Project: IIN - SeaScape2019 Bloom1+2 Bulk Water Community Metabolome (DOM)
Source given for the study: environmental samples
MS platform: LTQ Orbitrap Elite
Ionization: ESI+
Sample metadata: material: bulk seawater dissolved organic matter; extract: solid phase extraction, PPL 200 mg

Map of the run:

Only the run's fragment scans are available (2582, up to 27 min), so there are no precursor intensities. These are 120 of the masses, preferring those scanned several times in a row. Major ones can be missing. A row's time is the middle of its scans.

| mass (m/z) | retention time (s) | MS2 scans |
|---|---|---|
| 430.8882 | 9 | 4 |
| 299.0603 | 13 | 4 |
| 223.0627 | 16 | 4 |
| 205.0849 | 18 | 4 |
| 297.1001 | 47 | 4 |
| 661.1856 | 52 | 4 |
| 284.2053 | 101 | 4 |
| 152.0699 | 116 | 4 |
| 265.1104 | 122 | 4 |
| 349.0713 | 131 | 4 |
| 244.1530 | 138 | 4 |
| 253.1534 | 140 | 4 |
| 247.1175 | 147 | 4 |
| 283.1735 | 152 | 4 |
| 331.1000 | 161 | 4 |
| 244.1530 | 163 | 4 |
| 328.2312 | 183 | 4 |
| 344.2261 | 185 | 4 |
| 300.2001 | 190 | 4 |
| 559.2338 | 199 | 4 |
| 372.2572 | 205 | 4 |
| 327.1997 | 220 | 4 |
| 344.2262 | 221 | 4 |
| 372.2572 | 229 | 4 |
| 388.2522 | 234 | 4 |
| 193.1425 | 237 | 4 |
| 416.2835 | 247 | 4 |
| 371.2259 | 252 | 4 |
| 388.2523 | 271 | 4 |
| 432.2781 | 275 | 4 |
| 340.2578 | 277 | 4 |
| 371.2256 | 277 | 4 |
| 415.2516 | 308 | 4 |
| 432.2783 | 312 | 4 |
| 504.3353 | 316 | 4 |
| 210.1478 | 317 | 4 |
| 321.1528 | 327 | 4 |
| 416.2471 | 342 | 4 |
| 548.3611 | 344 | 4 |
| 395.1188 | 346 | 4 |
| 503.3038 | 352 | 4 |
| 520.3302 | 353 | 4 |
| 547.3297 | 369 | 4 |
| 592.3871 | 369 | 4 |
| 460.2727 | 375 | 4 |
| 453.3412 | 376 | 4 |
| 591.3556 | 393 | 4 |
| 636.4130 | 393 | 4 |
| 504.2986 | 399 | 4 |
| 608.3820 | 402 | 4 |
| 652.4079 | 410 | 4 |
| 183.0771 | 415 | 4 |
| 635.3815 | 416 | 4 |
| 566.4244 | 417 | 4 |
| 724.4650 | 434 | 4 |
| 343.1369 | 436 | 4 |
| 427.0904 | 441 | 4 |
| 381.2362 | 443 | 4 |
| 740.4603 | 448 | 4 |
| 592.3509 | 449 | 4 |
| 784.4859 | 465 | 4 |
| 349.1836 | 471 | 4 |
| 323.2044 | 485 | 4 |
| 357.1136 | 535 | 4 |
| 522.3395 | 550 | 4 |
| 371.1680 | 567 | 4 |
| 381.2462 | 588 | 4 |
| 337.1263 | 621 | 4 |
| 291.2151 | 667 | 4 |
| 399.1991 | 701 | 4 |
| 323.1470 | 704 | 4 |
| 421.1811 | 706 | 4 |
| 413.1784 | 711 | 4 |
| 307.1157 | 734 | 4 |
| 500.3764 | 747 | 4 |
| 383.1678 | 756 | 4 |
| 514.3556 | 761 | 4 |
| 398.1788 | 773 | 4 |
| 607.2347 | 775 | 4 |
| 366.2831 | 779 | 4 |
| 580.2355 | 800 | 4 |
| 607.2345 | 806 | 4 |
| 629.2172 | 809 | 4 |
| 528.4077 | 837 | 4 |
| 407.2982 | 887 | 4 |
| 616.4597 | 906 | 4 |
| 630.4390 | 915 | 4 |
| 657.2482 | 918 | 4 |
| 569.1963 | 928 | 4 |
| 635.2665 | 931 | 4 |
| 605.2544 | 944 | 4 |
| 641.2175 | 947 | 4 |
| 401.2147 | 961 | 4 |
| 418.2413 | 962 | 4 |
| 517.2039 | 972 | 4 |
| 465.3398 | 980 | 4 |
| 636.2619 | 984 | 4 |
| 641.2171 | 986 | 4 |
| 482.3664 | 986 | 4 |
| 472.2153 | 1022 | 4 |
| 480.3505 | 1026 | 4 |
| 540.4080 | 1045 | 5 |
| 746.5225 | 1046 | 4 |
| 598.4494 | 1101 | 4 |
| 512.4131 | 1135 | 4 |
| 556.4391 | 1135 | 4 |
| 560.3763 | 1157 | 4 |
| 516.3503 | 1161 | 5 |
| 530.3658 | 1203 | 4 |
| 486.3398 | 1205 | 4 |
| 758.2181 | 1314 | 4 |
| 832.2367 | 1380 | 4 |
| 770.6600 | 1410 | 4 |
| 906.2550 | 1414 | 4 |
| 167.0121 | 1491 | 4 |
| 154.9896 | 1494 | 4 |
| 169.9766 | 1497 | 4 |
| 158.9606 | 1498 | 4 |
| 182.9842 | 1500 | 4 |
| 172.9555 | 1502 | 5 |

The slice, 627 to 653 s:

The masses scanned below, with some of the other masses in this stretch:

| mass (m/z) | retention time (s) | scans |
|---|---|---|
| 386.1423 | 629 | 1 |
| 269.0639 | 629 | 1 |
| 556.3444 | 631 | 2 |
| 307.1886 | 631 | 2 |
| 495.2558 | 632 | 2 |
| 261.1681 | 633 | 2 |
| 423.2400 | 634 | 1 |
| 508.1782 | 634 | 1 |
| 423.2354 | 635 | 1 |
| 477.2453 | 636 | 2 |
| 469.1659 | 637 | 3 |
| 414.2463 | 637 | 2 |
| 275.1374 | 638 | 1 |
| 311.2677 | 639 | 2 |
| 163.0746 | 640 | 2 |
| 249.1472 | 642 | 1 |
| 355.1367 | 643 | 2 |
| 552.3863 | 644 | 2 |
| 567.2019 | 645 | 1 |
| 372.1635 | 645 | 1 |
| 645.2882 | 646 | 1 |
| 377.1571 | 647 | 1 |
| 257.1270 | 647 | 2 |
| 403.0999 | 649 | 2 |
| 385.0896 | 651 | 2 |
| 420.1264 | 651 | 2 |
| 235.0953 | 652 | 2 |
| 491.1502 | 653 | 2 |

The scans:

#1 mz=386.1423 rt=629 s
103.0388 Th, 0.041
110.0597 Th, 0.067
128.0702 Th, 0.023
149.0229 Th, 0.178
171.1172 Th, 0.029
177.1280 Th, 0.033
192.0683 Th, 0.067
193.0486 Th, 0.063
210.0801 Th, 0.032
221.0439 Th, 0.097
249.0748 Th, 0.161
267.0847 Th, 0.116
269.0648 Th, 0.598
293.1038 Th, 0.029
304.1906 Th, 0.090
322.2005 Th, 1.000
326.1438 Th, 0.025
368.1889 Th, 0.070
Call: C17H24NO9+; most likely C17H20O9 as [M+NH4]+. No structure assigned. Confidence 0.75. Likely class: Benzene and substituted derivatives.
Peaks: 103.0388 = C4H7O3+; 149.0229 = C8H5O3+; 193.0486 = C10H9O4+; 221.0439 = C11H9O5+; 249.0748 = C13H13O5+; 267.0847 = C13H15O6+; 269.0648 = C12H13O7+

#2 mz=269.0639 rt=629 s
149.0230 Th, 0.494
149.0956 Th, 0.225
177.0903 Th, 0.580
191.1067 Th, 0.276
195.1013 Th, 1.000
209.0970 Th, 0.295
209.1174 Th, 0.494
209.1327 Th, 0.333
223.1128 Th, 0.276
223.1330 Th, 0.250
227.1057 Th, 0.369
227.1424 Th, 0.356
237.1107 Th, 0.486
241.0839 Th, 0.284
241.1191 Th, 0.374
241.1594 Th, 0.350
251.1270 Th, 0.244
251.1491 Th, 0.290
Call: C12H13O7+; most likely C12H12O7 as [M+H]+. No structure assigned.

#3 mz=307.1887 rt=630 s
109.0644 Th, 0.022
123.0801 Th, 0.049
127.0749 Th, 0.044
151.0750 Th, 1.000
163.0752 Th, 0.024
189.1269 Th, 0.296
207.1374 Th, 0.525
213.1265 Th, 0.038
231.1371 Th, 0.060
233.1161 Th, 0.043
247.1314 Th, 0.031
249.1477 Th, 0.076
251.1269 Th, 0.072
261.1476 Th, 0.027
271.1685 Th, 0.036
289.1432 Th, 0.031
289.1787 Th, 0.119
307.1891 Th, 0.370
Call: Ion formula C18H27O4+; adduct and structure open. Confidence 1.00.
Peaks: 123.0801 = C8H11O+; 127.0749 = C7H11O2+; 151.0750 = C9H11O2+; 189.1269 = C13H17O+; 207.1374 = C13H19O2+; 231.1371 = C15H19O2+ loss of C3H8O2; 233.1161 = C14H17O3+ loss of C4H10O; 249.1477 = C15H21O3+ loss of C3H6O; 251.1269 = C14H19O4+ loss of C4H8; 289.1787 = C18H25O3+ loss of H2O; 307.1891 = C18H27O4+ (precursor)

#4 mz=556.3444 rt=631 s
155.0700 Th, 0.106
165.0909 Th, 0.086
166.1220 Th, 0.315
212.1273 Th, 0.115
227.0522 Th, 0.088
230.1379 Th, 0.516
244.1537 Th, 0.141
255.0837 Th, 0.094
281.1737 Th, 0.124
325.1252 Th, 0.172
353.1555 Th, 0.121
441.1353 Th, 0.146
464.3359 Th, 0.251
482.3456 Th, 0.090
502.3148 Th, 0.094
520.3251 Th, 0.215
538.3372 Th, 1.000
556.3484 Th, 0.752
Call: Ion formula C29H50NO9+; adduct and structure open. Confidence 0.98.
Peaks: 155.0700 = C8H11O3+; 165.0909 = C10H13O2+; 166.1220 = C10H16NO+; 212.1273 = C11H18NO3+; 230.1379 = C11H20NO4+; 244.1537 = C12H22NO4+; 281.1737 = C16H25O4+; 464.3359 = C27H46NO5+ loss of C2H4O4; 482.3456 = C27H48NO6+ loss of C2H2O3; 502.3148 = C29H44NO6+ loss of 3 H2O; 520.3251 = C29H46NO7+ loss of 2 H2O; 538.3372 = C29H48NO8+ loss of H2O; 556.3484 = C29H50NO9+ (precursor)

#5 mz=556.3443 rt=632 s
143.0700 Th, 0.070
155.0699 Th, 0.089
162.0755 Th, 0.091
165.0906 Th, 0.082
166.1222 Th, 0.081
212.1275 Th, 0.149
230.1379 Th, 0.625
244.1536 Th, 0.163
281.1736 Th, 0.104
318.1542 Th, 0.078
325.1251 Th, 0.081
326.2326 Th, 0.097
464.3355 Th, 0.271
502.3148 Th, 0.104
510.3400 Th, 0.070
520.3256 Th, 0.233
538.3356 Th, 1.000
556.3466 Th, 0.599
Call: Ion formula C29H50NO9+; adduct and structure open. Confidence 0.98.
Peaks: 143.0700 = C7H11O3+; 155.0699 = C8H11O3+; 162.0755 = C6H12NO4+; 165.0906 = C10H13O2+; 166.1222 = C10H16NO+; 212.1275 = C11H18NO3+; 230.1379 = C11H20NO4+; 244.1536 = C12H22NO4+; 281.1736 = C16H25O4+; 318.1542 = C14H24NO7+; 326.2326 = C18H32NO4+; 464.3355 = C27H46NO5+ loss of C2H4O4; 502.3148 = C29H44NO6+ loss of 3 H2O; 510.3400 = C28H48NO7+ loss of CH2O2; 520.3256 = C29H46NO7+ loss of 2 H2O; 538.3356 = C29H48NO8+ loss of H2O; 556.3466 = C29H50NO9+ (precursor)

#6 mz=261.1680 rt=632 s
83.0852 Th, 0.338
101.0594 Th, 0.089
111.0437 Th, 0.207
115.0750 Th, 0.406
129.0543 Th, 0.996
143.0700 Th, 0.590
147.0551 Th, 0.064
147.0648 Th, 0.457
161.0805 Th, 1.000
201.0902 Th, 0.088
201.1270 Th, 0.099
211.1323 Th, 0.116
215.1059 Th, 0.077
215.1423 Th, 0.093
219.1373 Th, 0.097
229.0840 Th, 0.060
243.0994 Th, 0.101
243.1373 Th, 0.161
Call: C13H25O5+; most likely C13H24O5 as [M+H]+. No structure assigned. Confidence 0.96.
Possible structures for C13H24O5 [M+H]+ (probability): 6-O-(6-hydroxyhexyl) 1-O-methyl hexanedioate, COC(=O)CCCCC(=O)OCCCCCCO, p=0.10; none of these, p=0.90
Peaks: 83.0852 = C6H11+; 101.0594 = C5H9O2+; 111.0437 = C6H7O2+; 115.0750 = C6H11O2+; 129.0543 = C6H9O3+; 143.0700 = C7H11O3+; 147.0648 = C6H11O4+; 161.0805 = C7H13O4+; 211.1323 = C12H19O3+

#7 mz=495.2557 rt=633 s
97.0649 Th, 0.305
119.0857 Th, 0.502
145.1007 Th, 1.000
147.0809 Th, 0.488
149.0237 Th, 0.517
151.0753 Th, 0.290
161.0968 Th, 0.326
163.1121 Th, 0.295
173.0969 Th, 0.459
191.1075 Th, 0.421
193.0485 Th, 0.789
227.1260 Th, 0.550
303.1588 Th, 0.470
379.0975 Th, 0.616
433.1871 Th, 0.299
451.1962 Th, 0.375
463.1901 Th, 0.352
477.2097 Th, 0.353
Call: Best ion formula, uncertain: C26H39O9+. Confidence 0.84.
Peaks: 97.0649 = C6H9O+; 119.0857 = C9H11+; 145.1007 = C11H13+; 147.0809 = C10H11O+; 149.0237 = C8H5O3+; 151.0753 = C9H11O2+; 163.1121 = C11H15O+; 193.0485 = C10H9O4+; 227.1260 = C12H19O4+; 303.1588 = C18H23O4+; 451.1962 = C23H31O9+ loss of C3H8

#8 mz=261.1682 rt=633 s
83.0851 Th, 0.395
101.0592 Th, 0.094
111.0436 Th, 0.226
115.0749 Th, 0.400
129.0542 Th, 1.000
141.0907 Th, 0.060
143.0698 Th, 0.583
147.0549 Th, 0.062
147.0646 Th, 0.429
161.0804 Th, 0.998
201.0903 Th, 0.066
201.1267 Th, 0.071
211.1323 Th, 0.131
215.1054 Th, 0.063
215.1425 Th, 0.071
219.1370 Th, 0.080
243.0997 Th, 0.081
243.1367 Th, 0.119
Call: C13H25O5+; most likely C13H24O5 as [M+H]+. No structure assigned. Confidence 0.96.
Possible structures for C13H24O5 [M+H]+ (probability): 6-O-(6-hydroxyhexyl) 1-O-methyl hexanedioate, COC(=O)CCCCC(=O)OCCCCCCO, p=0.10; none of these, p=0.90
Peaks: 83.0851 = C6H11+; 101.0592 = C5H9O2+; 111.0436 = C6H7O2+; 115.0749 = C6H11O2+; 129.0542 = C6H9O3+; 141.0907 = C8H13O2+; 143.0698 = C7H11O3+; 147.0646 = C6H11O4+; 161.0804 = C7H13O4+; 211.1323 = C12H19O3+

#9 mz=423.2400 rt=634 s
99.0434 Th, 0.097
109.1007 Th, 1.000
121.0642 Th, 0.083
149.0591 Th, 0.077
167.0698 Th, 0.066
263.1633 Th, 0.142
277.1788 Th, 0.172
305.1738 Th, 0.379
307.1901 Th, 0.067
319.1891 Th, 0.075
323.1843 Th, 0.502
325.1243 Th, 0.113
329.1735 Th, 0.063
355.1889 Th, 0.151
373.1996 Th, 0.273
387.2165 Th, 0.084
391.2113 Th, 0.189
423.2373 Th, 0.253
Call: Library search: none. Formula: undetermined. Fragments with one fitting formula: 121.0642 C8H9O+, 109.1007 C8H13+, 99.0434 C5H7O2+.

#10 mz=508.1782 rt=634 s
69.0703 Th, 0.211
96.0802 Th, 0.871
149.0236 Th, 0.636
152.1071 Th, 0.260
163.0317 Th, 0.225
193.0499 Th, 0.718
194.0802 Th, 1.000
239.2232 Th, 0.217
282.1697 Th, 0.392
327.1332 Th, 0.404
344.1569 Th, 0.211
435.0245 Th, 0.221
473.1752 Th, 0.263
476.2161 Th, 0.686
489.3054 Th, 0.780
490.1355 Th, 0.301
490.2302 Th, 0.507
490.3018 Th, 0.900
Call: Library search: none. Formula: undetermined. Fragments with one fitting formula: 152.1071 C9H14NO+, 96.0802 C6H10N+, 69.0703 C5H9+.

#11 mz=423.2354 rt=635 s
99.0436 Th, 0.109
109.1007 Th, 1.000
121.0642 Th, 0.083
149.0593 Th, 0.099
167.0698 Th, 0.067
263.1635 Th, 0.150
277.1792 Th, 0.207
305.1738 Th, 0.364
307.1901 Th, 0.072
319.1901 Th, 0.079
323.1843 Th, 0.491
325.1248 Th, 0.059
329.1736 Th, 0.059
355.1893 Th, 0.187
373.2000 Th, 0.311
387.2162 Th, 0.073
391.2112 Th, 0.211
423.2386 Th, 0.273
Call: Ion formula C23H35O7+; adduct and structure open. Confidence 0.97.
Peaks: 99.0436 = C5H7O2+; 109.1007 = C8H13+; 121.0642 = C8H9O+; 149.0593 = C9H9O2+; 167.0698 = C9H11O3+; 263.1635 = C16H23O3+; 277.1792 = C17H25O3+; 305.1738 = C18H25O4+; 307.1901 = C18H27O4+; 319.1901 = C19H27O4+; 323.1843 = C18H27O5+; 329.1736 = C20H25O4+; 355.1893 = C22H27O4+; 373.2000 = C22H29O5+; 387.2162 = C23H31O5+ loss of 2 H2O; 391.2112 = C22H31O6+ loss of CH4O; 423.2386 = C23H35O7+ (precursor)

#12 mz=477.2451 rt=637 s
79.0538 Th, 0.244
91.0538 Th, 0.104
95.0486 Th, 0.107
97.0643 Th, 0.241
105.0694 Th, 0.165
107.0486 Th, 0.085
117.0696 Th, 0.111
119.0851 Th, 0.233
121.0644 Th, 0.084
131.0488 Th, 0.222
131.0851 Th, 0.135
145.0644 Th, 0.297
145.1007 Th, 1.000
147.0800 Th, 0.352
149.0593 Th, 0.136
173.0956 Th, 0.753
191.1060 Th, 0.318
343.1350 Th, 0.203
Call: Best ion formula, uncertain: C22H33N6O6+. The call may need more than this one scan. Confidence 0.58.
Peaks: 79.0538 = C6H7+; 91.0538 = C7H7+; 95.0486 = C6H7O+; 97.0643 = C6H9O+; 105.0694 = C8H9+; 107.0486 = C7H7O+; 117.0696 = C9H9+; 119.0851 = C9H11+; 121.0644 = C8H9O+; 131.0488 = C9H7O+; 131.0851 = C10H11+; 145.0644 = C10H9O+; 145.1007 = C11H13+; 147.0800 = C10H11O+; 149.0593 = C9H9O2+; 173.0956 = C12H13O+; 191.1060 = C12H15O2+; 343.1350 = C12H19N6O6+

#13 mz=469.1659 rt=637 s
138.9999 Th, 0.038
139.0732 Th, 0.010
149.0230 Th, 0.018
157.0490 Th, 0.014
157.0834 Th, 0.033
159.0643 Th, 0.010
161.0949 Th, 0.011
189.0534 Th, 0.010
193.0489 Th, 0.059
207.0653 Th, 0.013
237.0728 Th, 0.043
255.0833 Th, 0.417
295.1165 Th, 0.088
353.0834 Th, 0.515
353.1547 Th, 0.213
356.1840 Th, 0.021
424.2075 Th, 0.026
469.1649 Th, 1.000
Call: C20H30NaO11+; most likely C20H30O11 as [M+Na]+. No structure assigned. Confidence 0.93. Likely class: Carboxylic acids and derivatives.
Peaks: 138.9999 = C4H4NaO4+; 157.0834 = C6H14NaO3+; 193.0489 = C10H9O4+; 237.0728 = C10H14NaO5+; 255.0833 = C10H16NaO6+; 295.1165 = C15H19O6+; 353.0834 = C14H18NaO9+; 353.1547 = C16H26NaO7+; 469.1649 = C20H30NaO11+ (precursor)

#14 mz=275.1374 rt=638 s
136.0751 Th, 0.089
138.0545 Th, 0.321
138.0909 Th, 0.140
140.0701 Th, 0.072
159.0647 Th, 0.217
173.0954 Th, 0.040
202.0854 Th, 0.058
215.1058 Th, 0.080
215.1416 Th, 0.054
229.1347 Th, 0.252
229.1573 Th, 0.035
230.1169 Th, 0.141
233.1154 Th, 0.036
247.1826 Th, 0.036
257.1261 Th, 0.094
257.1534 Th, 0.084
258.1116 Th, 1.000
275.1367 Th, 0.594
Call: Ion formula C15H19N2O3+; adduct and structure open. Confidence 0.98.
Peaks: 136.0751 = C8H10NO+; 138.0545 = C7H8NO2+; 138.0909 = C8H12NO+; 140.0701 = C7H10NO2+; 202.0854 = C12H12NO2+ loss of C3H7NO; 215.1058 = C14H15O2+ loss of CH4N2O; 230.1169 = C14H16NO2+ loss of CH3NO; 258.1116 = C15H16NO3+ loss of NH3; 275.1367 = C15H19N2O3+ (precursor)

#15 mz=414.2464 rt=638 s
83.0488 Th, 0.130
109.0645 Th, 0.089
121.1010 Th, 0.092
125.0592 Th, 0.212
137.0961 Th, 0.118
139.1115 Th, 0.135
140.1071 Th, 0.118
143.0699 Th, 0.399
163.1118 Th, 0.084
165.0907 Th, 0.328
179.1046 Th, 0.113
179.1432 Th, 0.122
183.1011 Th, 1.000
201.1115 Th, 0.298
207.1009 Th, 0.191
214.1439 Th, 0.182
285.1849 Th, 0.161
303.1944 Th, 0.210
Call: C21H36NO7+; most likely C21H35NO7 as [M+H]+. No structure assigned. Confidence 0.88.
Peaks: 83.0488 = C5H7O+; 109.0645 = C7H9O+; 121.1010 = C9H13+; 125.0592 = C7H9O2+; 137.0961 = C9H13O+; 139.1115 = C9H15O+; 140.1071 = C8H14NO+; 143.0699 = C7H11O3+; 163.1118 = C11H15O+; 165.0907 = C10H13O2+; 179.1432 = C12H19O+; 183.1011 = C10H15O3+; 201.1115 = C10H17O4+; 207.1009 = C12H15O3+; 214.1439 = C11H20NO3+; 285.1849 = C19H25O2+; 303.1944 = C19H27O3+

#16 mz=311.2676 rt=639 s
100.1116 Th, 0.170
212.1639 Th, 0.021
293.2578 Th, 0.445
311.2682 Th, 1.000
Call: [M+H]+ of C18H34N2O2; best candidate, uncertain: 1,8-diazacycloicosane-9,20-dione, O=C1CCCCCCCCCCC(=O)NCCCCCCN1. Confidence 0.52.
Possible structures for C18H34N2O2 [M+H]+ (probability): 1,8-diazacycloicosane-9,20-dione, O=C1CCCCCCCCCCC(=O)NCCCCCCN1, p=0.52; none of these, p=0.48
Peaks: 100.1116 = C6H14N+; 212.1639 = C12H22NO2+ loss of C6H13N; 293.2578 = C18H33N2O+ loss of H2O; 311.2682 = C18H35N2O2+ (precursor)

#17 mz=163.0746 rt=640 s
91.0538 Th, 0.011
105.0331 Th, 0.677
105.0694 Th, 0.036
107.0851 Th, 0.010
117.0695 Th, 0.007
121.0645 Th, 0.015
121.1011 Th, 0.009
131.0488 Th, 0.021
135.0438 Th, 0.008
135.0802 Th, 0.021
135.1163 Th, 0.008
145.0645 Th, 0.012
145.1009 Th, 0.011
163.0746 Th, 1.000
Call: Ion formula C10H11O2+; adduct and structure open. Confidence 1.00.
Peaks: 105.0331 = C7H5O+ loss of C3H6O; 105.0694 = C8H9+ loss of C2H2O2; 163.0746 = C10H11O2+ (precursor)

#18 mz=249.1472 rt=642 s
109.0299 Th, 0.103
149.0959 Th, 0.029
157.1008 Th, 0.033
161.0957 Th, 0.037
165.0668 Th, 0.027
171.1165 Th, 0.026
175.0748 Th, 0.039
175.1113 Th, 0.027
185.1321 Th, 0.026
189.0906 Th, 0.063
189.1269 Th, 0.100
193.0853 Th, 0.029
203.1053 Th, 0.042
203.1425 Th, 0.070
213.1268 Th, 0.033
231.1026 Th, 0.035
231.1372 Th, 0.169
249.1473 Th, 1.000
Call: C15H21O3+; most likely C15H20O3 as [M+H]+. No structure assigned. Confidence 0.80.
Peaks: 149.0959 = C10H13O+; 157.1008 = C12H13+ loss of C3H8O3; 161.0957 = C11H13O+ loss of C4H8O2; 171.1165 = C13H15+ loss of C2H6O3; 175.0748 = C11H11O2+ loss of C4H10O; 175.1113 = C12H15O+ loss of C3H6O2; 185.1321 = C14H17+ loss of CH2O2 + H2O; 189.0906 = C12H13O2+ loss of C3H8O; 189.1269 = C13H17O+ loss of C2H4O2; 193.0853 = C11H13O3+ loss of C4H8; 203.1053 = C13H15O2+ loss of C2H6O; 203.1425 = C14H19O+ loss of CH2O2; 213.1268 = C15H17O+ loss of 2 H2O; 231.1372 = C15H19O2+ loss of H2O; 249.1473 = C15H21O3+ (precursor)

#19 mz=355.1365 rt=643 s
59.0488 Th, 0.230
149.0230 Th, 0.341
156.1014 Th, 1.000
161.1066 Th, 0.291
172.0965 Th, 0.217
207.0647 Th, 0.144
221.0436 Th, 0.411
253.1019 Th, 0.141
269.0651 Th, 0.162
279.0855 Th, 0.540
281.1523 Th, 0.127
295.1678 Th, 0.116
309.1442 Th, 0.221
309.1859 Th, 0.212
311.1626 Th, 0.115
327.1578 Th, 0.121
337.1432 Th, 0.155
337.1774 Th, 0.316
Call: Best ion formula, uncertain: C17H23O8+.

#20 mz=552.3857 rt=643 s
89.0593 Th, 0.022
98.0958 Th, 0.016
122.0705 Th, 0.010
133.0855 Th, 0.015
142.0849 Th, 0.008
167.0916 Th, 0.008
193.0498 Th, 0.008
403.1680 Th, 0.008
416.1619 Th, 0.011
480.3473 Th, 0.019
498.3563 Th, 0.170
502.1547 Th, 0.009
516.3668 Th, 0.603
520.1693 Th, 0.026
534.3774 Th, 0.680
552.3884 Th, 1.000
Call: Ion formula C31H54NO7+; adduct and structure open. Confidence 0.99.
Peaks: 498.3563 = C31H48NO4+ loss of 3 H2O; 516.3668 = C31H50NO5+ loss of 2 H2O; 534.3774 = C31H52NO6+ loss of H2O; 552.3884 = C31H54NO7+ (precursor)

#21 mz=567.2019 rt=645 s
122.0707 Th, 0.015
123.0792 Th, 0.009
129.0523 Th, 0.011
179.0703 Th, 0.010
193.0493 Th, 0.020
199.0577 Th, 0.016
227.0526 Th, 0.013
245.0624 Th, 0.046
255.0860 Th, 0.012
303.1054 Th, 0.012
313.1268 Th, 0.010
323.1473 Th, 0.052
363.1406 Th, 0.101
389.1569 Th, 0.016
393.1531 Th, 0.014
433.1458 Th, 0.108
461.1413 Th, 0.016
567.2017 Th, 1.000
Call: C25H36NaO13+; most likely C25H36O13 as [M+Na]+. No structure assigned. Confidence 0.94.
Peaks: 123.0792 = C8H11O+; 129.0523 = C4H10NaO3+; 179.0703 = C10H11O3+; 193.0493 = C10H9O4+; 199.0577 = C7H12NaO5+; 227.0526 = C8H12NaO6+; 245.0624 = C8H14NaO7+; 255.0860 = C12H15O6+; 303.1054 = C13H19O8+; 313.1268 = C15H21O7+; 323.1473 = C17H23O6+; 363.1406 = C17H24NaO7+; 393.1531 = C20H25O8+; 433.1458 = C20H26NaO9+; 567.2017 = C25H36NaO13+ (precursor)

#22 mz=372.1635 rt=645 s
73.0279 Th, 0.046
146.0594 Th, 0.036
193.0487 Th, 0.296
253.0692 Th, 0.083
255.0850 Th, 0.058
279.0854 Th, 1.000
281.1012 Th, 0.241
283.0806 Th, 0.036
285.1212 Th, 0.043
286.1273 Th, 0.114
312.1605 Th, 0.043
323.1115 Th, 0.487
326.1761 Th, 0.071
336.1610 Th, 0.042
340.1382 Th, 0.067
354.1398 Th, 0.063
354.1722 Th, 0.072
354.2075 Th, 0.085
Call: C17H26NO8+; most likely C17H22O8 as [M+NH4]+. No structure assigned. Confidence 0.73.
Peaks: 73.0279 = C3H5O2+; 193.0487 = C10H9O4+; 253.0692 = C12H13O6+; 255.0850 = C12H15O6+; 279.0854 = C14H15O6+; 281.1012 = C14H17O6+ loss of C3H9NO2; 286.1273 = C13H20NO6+ loss of C4H6O2; 323.1115 = C16H19O7+; 340.1382 = C16H22NO7+ loss of CH4O

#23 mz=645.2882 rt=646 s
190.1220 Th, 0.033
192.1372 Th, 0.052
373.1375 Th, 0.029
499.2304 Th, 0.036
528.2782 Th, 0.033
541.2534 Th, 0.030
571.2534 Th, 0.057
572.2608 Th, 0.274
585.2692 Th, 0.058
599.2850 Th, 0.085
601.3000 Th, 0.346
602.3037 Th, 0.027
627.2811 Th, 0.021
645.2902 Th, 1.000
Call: C35H41N4O8+; most likely C35H40N4O8 as [M+H]+. No structure assigned. Confidence 0.86. Likely class: Tetrapyrroles and derivatives.
Peaks: 190.1220 = C12H16NO+; 192.1372 = C12H18NO+; 373.1375 = C19H21N2O6+; 541.2534 = C29H37N2O8+; 571.2534 = C32H35N4O6+ loss of C3H6O2; 585.2692 = C33H37N4O6+ loss of C2H4O2; 599.2850 = C34H39N4O6+ loss of CH2O2; 601.3000 = C34H41N4O6+ loss of CO2; 627.2811 = C35H39N4O7+ loss of H2O; 645.2902 = C35H41N4O8+ (precursor)

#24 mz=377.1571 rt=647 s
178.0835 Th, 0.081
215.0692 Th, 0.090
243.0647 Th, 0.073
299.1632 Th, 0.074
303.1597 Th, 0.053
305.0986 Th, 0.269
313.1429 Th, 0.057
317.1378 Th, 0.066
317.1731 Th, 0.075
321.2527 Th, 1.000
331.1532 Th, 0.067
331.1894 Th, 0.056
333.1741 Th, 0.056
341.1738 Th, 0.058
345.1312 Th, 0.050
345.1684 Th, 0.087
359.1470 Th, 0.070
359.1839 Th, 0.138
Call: C20H25O7+; most likely C20H24O7 as [M+H]+. No structure assigned.

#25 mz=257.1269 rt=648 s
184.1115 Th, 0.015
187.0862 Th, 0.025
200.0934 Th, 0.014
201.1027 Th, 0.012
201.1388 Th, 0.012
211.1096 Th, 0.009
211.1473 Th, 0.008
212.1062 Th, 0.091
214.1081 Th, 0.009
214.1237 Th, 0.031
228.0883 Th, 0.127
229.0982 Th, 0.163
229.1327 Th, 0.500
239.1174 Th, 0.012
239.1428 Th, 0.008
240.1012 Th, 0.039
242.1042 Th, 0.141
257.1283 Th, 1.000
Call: Ion formula C15H17N2O2+; adduct and structure open. Confidence 1.00.
Peaks: 187.0862 = C11H11N2O+ loss of C4H6O; 212.1062 = C14H14NO+ loss of CH3NO; 228.0883 = C13H12N2O2+•; 229.1327 = C14H17N2O+ loss of CO; 240.1012 = C15H14NO2+ loss of NH3; 242.1042 = C14H14N2O2+•; 257.1283 = C15H17N2O2+ (precursor)

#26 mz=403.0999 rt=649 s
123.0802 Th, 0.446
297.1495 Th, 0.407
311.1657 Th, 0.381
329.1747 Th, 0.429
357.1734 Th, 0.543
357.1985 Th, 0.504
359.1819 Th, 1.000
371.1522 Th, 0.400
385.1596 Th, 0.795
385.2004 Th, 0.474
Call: Best ion formula, uncertain: C20H19O9+. This scan alone may not settle the call.

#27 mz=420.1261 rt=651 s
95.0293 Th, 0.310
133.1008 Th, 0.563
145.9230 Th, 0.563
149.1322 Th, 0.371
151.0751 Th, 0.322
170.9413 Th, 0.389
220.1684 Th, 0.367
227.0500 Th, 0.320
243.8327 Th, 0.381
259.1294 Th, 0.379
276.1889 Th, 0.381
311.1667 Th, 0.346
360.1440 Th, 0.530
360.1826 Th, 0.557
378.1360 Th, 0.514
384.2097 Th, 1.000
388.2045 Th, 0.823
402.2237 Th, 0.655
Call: Ion formula C20H22NO9+; adduct and structure open. This scan alone may not settle the call.

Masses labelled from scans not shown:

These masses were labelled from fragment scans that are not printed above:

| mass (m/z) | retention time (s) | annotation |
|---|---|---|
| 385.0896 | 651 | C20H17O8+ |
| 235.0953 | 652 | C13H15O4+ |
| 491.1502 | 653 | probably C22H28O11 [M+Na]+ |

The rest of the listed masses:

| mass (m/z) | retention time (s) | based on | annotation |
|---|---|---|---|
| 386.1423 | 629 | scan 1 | probably C17H20O9 [M+NH4]+ |
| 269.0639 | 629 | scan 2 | probably C12H12O7 [M+H]+ |
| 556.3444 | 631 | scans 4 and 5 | C29H50NO9+ |
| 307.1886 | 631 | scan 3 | C18H27O4+ |
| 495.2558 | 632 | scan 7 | tentatively C26H39O9+ |
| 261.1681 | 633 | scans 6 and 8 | probably C13H24O5 [M+H]+ |
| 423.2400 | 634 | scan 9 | unassigned |
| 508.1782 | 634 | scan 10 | unassigned |
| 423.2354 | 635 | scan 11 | C23H35O7+ |
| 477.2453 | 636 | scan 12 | tentatively C22H33N6O6+ |
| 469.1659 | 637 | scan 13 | probably C20H30O11 [M+Na]+ |
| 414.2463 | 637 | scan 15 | probably C21H35NO7 [M+H]+ |
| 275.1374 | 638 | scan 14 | C15H19N2O3+ |
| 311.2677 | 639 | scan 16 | tentatively 1,8-diazacycloicosane-9,20-dione, C18H34N2O2 [M+H]+, usually a lab contaminant |
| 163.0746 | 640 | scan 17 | C10H11O2+ |
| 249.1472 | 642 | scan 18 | probably C15H20O3 [M+H]+ |
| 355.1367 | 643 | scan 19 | tentatively C17H23O8+ |
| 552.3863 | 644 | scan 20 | C31H54NO7+ |
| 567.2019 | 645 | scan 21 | probably C25H36O13 [M+Na]+ |
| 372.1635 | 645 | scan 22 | probably C17H22O8 [M+NH4]+ |
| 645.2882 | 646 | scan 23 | probably C35H40N4O8 [M+H]+ |
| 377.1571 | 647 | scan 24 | probably C20H24O7 [M+H]+ |
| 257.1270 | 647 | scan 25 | C15H17N2O2+ |
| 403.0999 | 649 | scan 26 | tentatively C20H19O9+ |
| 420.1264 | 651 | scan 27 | probably C20H22NO9+ |